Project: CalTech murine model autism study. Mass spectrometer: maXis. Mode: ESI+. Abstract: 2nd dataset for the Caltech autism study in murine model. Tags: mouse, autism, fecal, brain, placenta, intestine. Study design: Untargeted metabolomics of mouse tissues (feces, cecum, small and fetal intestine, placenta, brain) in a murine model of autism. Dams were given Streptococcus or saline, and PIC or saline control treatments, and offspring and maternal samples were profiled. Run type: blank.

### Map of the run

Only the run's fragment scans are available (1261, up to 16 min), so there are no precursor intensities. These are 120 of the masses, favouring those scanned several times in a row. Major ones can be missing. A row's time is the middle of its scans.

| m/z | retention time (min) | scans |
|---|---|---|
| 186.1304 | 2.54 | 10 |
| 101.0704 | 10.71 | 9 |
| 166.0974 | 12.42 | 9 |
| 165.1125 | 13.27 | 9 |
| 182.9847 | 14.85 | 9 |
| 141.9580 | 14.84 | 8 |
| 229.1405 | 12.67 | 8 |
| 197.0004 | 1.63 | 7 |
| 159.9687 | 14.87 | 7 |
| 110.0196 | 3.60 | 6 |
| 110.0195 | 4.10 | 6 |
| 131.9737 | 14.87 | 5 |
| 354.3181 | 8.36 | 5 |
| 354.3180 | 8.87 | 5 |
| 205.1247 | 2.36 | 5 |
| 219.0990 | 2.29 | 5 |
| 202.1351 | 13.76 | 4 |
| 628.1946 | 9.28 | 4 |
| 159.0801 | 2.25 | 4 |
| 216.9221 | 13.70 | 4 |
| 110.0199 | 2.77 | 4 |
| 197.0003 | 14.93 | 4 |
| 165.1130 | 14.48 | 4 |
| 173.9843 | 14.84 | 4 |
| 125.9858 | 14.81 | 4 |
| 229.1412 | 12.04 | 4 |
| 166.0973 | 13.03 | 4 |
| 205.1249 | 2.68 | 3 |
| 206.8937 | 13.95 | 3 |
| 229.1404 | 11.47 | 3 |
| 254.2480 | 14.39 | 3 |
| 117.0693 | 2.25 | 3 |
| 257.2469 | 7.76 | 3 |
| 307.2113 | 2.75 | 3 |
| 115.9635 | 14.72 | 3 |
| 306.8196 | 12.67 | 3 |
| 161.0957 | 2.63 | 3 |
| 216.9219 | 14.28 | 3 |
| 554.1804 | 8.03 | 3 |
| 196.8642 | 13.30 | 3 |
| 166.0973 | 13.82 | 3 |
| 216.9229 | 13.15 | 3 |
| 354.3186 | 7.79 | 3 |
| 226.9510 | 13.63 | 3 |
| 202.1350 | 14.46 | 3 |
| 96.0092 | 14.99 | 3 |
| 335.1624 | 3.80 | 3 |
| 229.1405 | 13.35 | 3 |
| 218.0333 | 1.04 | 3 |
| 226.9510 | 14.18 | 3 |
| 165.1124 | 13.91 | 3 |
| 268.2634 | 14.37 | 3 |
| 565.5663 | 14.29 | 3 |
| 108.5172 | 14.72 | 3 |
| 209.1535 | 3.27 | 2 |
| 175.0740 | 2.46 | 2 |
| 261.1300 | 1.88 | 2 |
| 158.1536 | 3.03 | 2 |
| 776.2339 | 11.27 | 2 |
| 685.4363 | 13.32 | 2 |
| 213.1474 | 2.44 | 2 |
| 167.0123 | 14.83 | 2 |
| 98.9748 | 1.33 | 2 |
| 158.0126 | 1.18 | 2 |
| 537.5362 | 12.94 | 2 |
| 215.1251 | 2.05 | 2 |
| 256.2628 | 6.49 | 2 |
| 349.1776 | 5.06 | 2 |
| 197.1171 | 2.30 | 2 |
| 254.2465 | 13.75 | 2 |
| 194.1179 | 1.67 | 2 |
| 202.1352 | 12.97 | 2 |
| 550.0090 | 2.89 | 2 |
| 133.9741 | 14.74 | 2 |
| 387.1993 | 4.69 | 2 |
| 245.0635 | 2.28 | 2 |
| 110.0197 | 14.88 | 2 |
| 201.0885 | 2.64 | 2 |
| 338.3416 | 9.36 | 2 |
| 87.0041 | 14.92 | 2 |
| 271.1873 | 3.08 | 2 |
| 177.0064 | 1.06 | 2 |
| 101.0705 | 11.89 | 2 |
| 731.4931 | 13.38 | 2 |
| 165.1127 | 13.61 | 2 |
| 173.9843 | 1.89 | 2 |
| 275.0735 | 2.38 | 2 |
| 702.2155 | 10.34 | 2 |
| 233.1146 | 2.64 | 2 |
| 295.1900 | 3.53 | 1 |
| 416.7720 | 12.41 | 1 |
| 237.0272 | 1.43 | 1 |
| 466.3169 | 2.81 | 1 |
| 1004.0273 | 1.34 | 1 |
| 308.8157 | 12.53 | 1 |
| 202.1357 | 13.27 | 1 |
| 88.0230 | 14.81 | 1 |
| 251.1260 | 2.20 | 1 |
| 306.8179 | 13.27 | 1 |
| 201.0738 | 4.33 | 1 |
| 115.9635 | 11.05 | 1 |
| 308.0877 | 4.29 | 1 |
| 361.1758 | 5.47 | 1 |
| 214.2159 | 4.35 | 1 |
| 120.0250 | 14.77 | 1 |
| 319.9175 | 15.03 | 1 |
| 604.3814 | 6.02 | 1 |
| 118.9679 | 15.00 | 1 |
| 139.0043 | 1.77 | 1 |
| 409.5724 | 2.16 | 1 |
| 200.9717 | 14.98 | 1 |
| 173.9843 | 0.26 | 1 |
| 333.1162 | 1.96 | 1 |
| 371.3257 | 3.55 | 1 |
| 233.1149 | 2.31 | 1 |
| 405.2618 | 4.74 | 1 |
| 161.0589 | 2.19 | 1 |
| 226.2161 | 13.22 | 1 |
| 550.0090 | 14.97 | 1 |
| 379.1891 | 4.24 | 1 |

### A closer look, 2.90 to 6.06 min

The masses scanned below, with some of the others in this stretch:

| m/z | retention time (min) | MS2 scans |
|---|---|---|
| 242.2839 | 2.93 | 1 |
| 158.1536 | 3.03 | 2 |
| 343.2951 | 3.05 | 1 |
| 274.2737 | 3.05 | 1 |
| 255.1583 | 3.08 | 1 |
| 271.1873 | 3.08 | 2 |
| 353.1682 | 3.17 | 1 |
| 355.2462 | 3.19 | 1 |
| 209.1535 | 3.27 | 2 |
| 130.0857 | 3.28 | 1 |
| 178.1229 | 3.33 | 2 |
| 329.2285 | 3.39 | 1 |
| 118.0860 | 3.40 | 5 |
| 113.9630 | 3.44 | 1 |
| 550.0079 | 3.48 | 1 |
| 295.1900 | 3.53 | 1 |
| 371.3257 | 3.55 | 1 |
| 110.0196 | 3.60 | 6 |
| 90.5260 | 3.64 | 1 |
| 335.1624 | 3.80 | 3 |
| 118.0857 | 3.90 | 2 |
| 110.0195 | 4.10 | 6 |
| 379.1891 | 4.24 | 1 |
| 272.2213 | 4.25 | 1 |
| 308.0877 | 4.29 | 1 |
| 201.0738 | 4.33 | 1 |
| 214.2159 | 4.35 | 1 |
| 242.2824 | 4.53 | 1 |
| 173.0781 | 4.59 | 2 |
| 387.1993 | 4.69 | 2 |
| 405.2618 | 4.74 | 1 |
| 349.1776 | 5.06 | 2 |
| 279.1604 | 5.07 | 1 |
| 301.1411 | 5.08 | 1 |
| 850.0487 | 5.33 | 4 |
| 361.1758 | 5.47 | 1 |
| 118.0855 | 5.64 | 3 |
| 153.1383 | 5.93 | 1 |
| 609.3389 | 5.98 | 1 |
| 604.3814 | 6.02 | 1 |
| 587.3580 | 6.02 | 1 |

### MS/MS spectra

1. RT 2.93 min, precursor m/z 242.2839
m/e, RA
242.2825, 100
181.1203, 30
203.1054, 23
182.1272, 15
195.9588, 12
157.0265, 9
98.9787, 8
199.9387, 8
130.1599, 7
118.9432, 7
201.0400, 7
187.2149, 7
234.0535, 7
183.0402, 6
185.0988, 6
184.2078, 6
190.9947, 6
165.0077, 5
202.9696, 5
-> Ion formula probably C16H36N+.

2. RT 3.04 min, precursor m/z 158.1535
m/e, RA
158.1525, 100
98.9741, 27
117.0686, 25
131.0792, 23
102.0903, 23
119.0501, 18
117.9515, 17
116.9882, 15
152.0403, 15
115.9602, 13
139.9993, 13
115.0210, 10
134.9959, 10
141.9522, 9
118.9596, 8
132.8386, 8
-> Ion formula probably C9H20NO+. This scan alone may not settle the call. Some main peaks are unassigned, so the spectrum may be mixed.

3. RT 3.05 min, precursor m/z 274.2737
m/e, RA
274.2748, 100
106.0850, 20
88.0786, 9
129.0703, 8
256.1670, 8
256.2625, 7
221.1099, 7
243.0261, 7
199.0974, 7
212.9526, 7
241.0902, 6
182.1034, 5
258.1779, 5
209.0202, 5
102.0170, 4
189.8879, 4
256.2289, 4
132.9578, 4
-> The ion is C16H36NO2+.

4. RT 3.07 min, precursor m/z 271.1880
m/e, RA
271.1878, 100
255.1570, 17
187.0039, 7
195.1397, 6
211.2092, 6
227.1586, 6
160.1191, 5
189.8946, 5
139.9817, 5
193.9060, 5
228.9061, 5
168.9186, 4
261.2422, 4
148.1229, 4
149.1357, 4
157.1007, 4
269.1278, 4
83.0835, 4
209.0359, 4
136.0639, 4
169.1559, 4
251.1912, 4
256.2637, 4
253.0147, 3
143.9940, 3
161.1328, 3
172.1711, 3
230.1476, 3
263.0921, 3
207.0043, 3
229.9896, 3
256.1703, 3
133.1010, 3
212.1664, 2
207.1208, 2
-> No confident formula. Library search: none.

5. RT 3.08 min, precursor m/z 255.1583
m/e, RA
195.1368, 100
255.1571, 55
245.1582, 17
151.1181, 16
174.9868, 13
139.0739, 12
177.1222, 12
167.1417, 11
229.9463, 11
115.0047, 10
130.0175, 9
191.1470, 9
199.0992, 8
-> Ion formula probably C14H23O4+. The call may need more than this one scan. Confidence 0.77.
Annotated peaks:
139.0739 = C8H11O2+ (C6H12O2 lost)
167.1417 = C11H19O+ (C3H4O3 lost)
195.1368 = C12H19O2+ (C2H4O2 lost)
255.1571 = C14H23O4+ (precursor)

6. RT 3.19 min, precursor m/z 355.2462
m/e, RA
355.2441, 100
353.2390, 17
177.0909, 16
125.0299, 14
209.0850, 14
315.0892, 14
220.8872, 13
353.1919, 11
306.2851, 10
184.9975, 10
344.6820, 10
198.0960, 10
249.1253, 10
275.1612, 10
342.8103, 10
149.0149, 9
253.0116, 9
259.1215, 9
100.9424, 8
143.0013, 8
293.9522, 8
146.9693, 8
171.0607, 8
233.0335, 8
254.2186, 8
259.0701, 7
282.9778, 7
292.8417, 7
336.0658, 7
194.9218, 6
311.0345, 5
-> Ion formula probably C18H36NaO5+. This ion alone may not settle the call.

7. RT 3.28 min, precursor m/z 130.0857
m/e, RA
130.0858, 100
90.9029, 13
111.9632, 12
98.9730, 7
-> Ion formula probably C6H12NO2+.

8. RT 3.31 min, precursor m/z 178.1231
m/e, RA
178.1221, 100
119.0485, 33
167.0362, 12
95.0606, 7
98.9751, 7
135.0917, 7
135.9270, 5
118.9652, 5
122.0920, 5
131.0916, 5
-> The ion is C11H16NO+. This scan alone may not settle the call.

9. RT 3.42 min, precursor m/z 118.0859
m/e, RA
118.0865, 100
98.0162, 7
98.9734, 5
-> Ion formula probably C5H12NO2+. This scan alone may not settle the call.

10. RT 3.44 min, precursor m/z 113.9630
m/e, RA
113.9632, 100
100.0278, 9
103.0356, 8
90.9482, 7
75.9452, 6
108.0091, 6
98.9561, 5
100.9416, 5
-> Likely iron adduct ion: FeC2H4NO+. This scan alone may not settle the call. Confidence 0.90.

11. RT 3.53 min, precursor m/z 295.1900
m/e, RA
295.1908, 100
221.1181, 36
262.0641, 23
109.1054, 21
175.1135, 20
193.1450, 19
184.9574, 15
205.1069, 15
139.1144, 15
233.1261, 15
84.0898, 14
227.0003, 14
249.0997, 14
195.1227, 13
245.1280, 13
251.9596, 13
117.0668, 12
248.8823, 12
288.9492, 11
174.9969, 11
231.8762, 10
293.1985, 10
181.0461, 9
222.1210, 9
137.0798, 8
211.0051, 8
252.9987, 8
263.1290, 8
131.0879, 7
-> Ion formula probably C17H27O4+. Some main peaks are unassigned, so the spectrum may be mixed.

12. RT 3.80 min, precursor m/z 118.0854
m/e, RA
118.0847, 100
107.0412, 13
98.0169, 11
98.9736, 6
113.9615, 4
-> Ion formula probably C5H12NO2+. This scan alone may not settle the call.

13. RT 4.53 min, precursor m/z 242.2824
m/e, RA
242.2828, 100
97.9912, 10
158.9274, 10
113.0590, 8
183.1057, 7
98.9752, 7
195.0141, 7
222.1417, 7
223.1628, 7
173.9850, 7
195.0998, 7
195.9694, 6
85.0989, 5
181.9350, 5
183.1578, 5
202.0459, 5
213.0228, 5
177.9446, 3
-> The ion is C16H36N+. This scan alone may not settle the call.

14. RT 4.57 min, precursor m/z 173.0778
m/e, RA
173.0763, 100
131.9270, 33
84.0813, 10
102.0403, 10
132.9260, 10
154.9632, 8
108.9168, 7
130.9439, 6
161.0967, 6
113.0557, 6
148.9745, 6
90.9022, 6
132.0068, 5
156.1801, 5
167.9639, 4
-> Precursor loses C2H4O2 to 113.0557. No confident formula. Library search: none.

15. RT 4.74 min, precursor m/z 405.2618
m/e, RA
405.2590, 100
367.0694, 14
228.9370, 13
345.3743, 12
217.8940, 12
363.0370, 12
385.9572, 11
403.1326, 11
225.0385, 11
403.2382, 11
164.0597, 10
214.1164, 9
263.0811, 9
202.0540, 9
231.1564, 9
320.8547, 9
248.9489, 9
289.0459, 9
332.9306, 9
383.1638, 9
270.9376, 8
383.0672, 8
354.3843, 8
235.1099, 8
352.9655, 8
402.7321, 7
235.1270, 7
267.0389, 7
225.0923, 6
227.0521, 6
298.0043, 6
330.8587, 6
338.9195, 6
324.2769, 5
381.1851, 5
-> Ion formula probably C24H37O5+. This scan alone may not settle the call. Some main peaks are unassigned, so the spectrum may be mixed.

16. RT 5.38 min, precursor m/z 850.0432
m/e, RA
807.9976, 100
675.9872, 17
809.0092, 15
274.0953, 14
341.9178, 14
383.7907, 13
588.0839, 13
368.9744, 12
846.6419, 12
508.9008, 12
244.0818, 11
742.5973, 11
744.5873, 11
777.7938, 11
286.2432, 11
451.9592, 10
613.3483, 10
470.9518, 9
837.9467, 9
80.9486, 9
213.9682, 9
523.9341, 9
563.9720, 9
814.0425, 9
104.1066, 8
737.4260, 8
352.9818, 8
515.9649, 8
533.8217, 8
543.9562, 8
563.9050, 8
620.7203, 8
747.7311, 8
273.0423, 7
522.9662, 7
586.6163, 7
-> Precursor loses C3H6 to 807.9976. No confident formula. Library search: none.

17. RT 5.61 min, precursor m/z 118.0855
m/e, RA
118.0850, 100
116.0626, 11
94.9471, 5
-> The ion is C5H12NO2+. This scan alone may not settle the call.

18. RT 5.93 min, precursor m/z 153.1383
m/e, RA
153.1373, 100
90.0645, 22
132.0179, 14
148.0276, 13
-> Ion formula probably C9H17N2+.

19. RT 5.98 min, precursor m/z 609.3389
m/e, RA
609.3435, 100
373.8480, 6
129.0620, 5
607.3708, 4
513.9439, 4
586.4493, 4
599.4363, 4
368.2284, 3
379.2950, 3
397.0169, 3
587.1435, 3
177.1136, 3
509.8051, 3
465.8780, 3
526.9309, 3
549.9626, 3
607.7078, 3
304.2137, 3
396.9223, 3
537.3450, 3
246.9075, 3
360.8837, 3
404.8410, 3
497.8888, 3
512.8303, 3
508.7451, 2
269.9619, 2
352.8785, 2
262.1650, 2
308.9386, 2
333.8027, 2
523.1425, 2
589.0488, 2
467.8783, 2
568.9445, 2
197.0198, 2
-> Ion formula probably C34H50NaO8+. This ion alone may not settle the call.

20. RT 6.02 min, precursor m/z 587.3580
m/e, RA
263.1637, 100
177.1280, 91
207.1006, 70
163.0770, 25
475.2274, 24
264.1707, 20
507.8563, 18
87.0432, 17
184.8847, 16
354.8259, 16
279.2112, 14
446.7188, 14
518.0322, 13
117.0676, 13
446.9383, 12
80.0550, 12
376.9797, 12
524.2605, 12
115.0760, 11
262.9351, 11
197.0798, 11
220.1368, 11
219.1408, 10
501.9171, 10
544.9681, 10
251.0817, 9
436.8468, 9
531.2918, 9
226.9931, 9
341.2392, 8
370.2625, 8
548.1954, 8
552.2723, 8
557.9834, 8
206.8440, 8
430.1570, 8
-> Likely Cc1cc(CCC(=O)OCCOCCOCCOC(=O)CCc2cc(C)c(O)c(C(C)(C)C)c2)cc(C(C)(C)C)c1O or a close isomer (C34H50O8, [M+H]+). Confidence 0.74. Likely class: Benzene and substituted derivatives.
Candidates for C34H50O8 [M+H]+, with the chance of each:
0.43 Cc1cc(CCC(=O)OCCOCCOCCOC(=O)CCc2cc(C)c(O)c(C(C)(C)C)c2)cc(C(C)(C)C)c1O
0.57 something else
Annotated peaks:
87.0432 = C4H7O2+
115.0760 = C6H11O2+
177.1280 = C12H17O+
197.0798 = C10H13O4+
207.1006 = C12H15O3+
263.1637 = C16H23O3+
279.2112 = C21H27+
531.2918 = C30H43O8+ (C4H8 lost)

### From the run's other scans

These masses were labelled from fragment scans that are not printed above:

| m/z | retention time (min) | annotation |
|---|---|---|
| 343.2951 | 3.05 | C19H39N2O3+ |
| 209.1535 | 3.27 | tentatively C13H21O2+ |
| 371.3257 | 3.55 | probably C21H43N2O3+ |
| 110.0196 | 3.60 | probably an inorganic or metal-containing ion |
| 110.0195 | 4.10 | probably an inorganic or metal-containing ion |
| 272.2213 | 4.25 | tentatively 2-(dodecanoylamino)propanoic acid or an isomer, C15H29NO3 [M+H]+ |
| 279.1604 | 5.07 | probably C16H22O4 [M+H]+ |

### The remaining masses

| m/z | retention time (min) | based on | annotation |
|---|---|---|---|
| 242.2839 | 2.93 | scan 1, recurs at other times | tentatively C16H36N+ (perhaps background, or a peak's tail) |
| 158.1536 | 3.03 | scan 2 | tentatively C9H20NO+ (the spectrum may be mixed) |
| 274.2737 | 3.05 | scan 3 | probably C16H36NO2+ |
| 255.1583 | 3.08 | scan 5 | tentatively C14H23O4+ |
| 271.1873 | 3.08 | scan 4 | unassigned |
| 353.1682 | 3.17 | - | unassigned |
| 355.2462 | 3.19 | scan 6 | tentatively C18H36NaO5+ |
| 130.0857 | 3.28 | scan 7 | tentatively C6H12NO2+ |
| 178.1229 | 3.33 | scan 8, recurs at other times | probably C11H16NO+ (perhaps background, or a peak's tail) |
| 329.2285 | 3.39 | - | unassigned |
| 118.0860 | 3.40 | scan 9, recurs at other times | tentatively C5H12NO2+ (perhaps background, or a peak's tail) |
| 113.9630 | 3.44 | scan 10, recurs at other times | probably an iron adduct ion (perhaps background, or a peak's tail) |
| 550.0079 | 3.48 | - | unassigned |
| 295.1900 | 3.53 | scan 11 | tentatively C17H27O4+ (the spectrum may be mixed) |
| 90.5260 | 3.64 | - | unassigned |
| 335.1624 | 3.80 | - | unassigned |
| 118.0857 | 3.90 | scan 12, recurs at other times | tentatively C5H12NO2+ (perhaps background, or a peak's tail) |
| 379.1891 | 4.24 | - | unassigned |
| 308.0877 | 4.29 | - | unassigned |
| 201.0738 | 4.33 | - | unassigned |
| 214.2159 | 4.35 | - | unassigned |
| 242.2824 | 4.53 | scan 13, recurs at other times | probably C16H36N+ (perhaps background, or a peak's tail) |
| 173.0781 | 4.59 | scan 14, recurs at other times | unassigned (perhaps background, or a peak's tail) |
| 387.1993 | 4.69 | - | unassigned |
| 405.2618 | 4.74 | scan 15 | tentatively C24H37O5+ (the spectrum may be mixed) |
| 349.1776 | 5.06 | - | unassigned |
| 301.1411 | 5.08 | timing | probably [M+Na]+ of the molecule that gives 279.1604 (C16H22O4) |
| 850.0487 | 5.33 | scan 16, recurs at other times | unassigned (perhaps background, or a peak's tail) |
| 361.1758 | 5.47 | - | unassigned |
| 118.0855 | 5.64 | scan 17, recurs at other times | probably C5H12NO2+ (perhaps background, or a peak's tail) |
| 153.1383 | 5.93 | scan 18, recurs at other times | tentatively C9H17N2+ (perhaps background, or a peak's tail) |
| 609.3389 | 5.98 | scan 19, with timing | probably [M+Na]+ of the molecule that gives 587.3580 (C34H50O8), usually a lab contaminant |
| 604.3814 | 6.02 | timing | probably [M+NH4]+ of the molecule that gives 587.3580 (C34H50O8), usually a lab contaminant |
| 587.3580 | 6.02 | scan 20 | likely Cc1cc(CCC(=O)OCCOCCOCCOC(=O)CCc2cc(C)c(O)c(C(C)(C)C)c2)cc(C(C)(C)C)c1O or an isomer, C34H50O8 [M+H]+, usually a lab contaminant |

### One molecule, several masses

- At 5.07 min, 2 masses probably come from one molecule, C16H22O4: 279.1604 [M+H]+ and 301.1411 [M+Na]+.
- At 6.02 min, 3 masses probably come from one molecule, likely Cc1cc(CCC(=O)OCCOCCOCCOC(=O)CCc2cc(C)c(O)c(C(C)(C)C)c2)cc(C(C)(C)C)c1O or an isomer (C34H50O8), usually a lab contaminant: 587.3580 [M+H]+, 609.3389 [M+Na]+ and 604.3814 [M+NH4]+.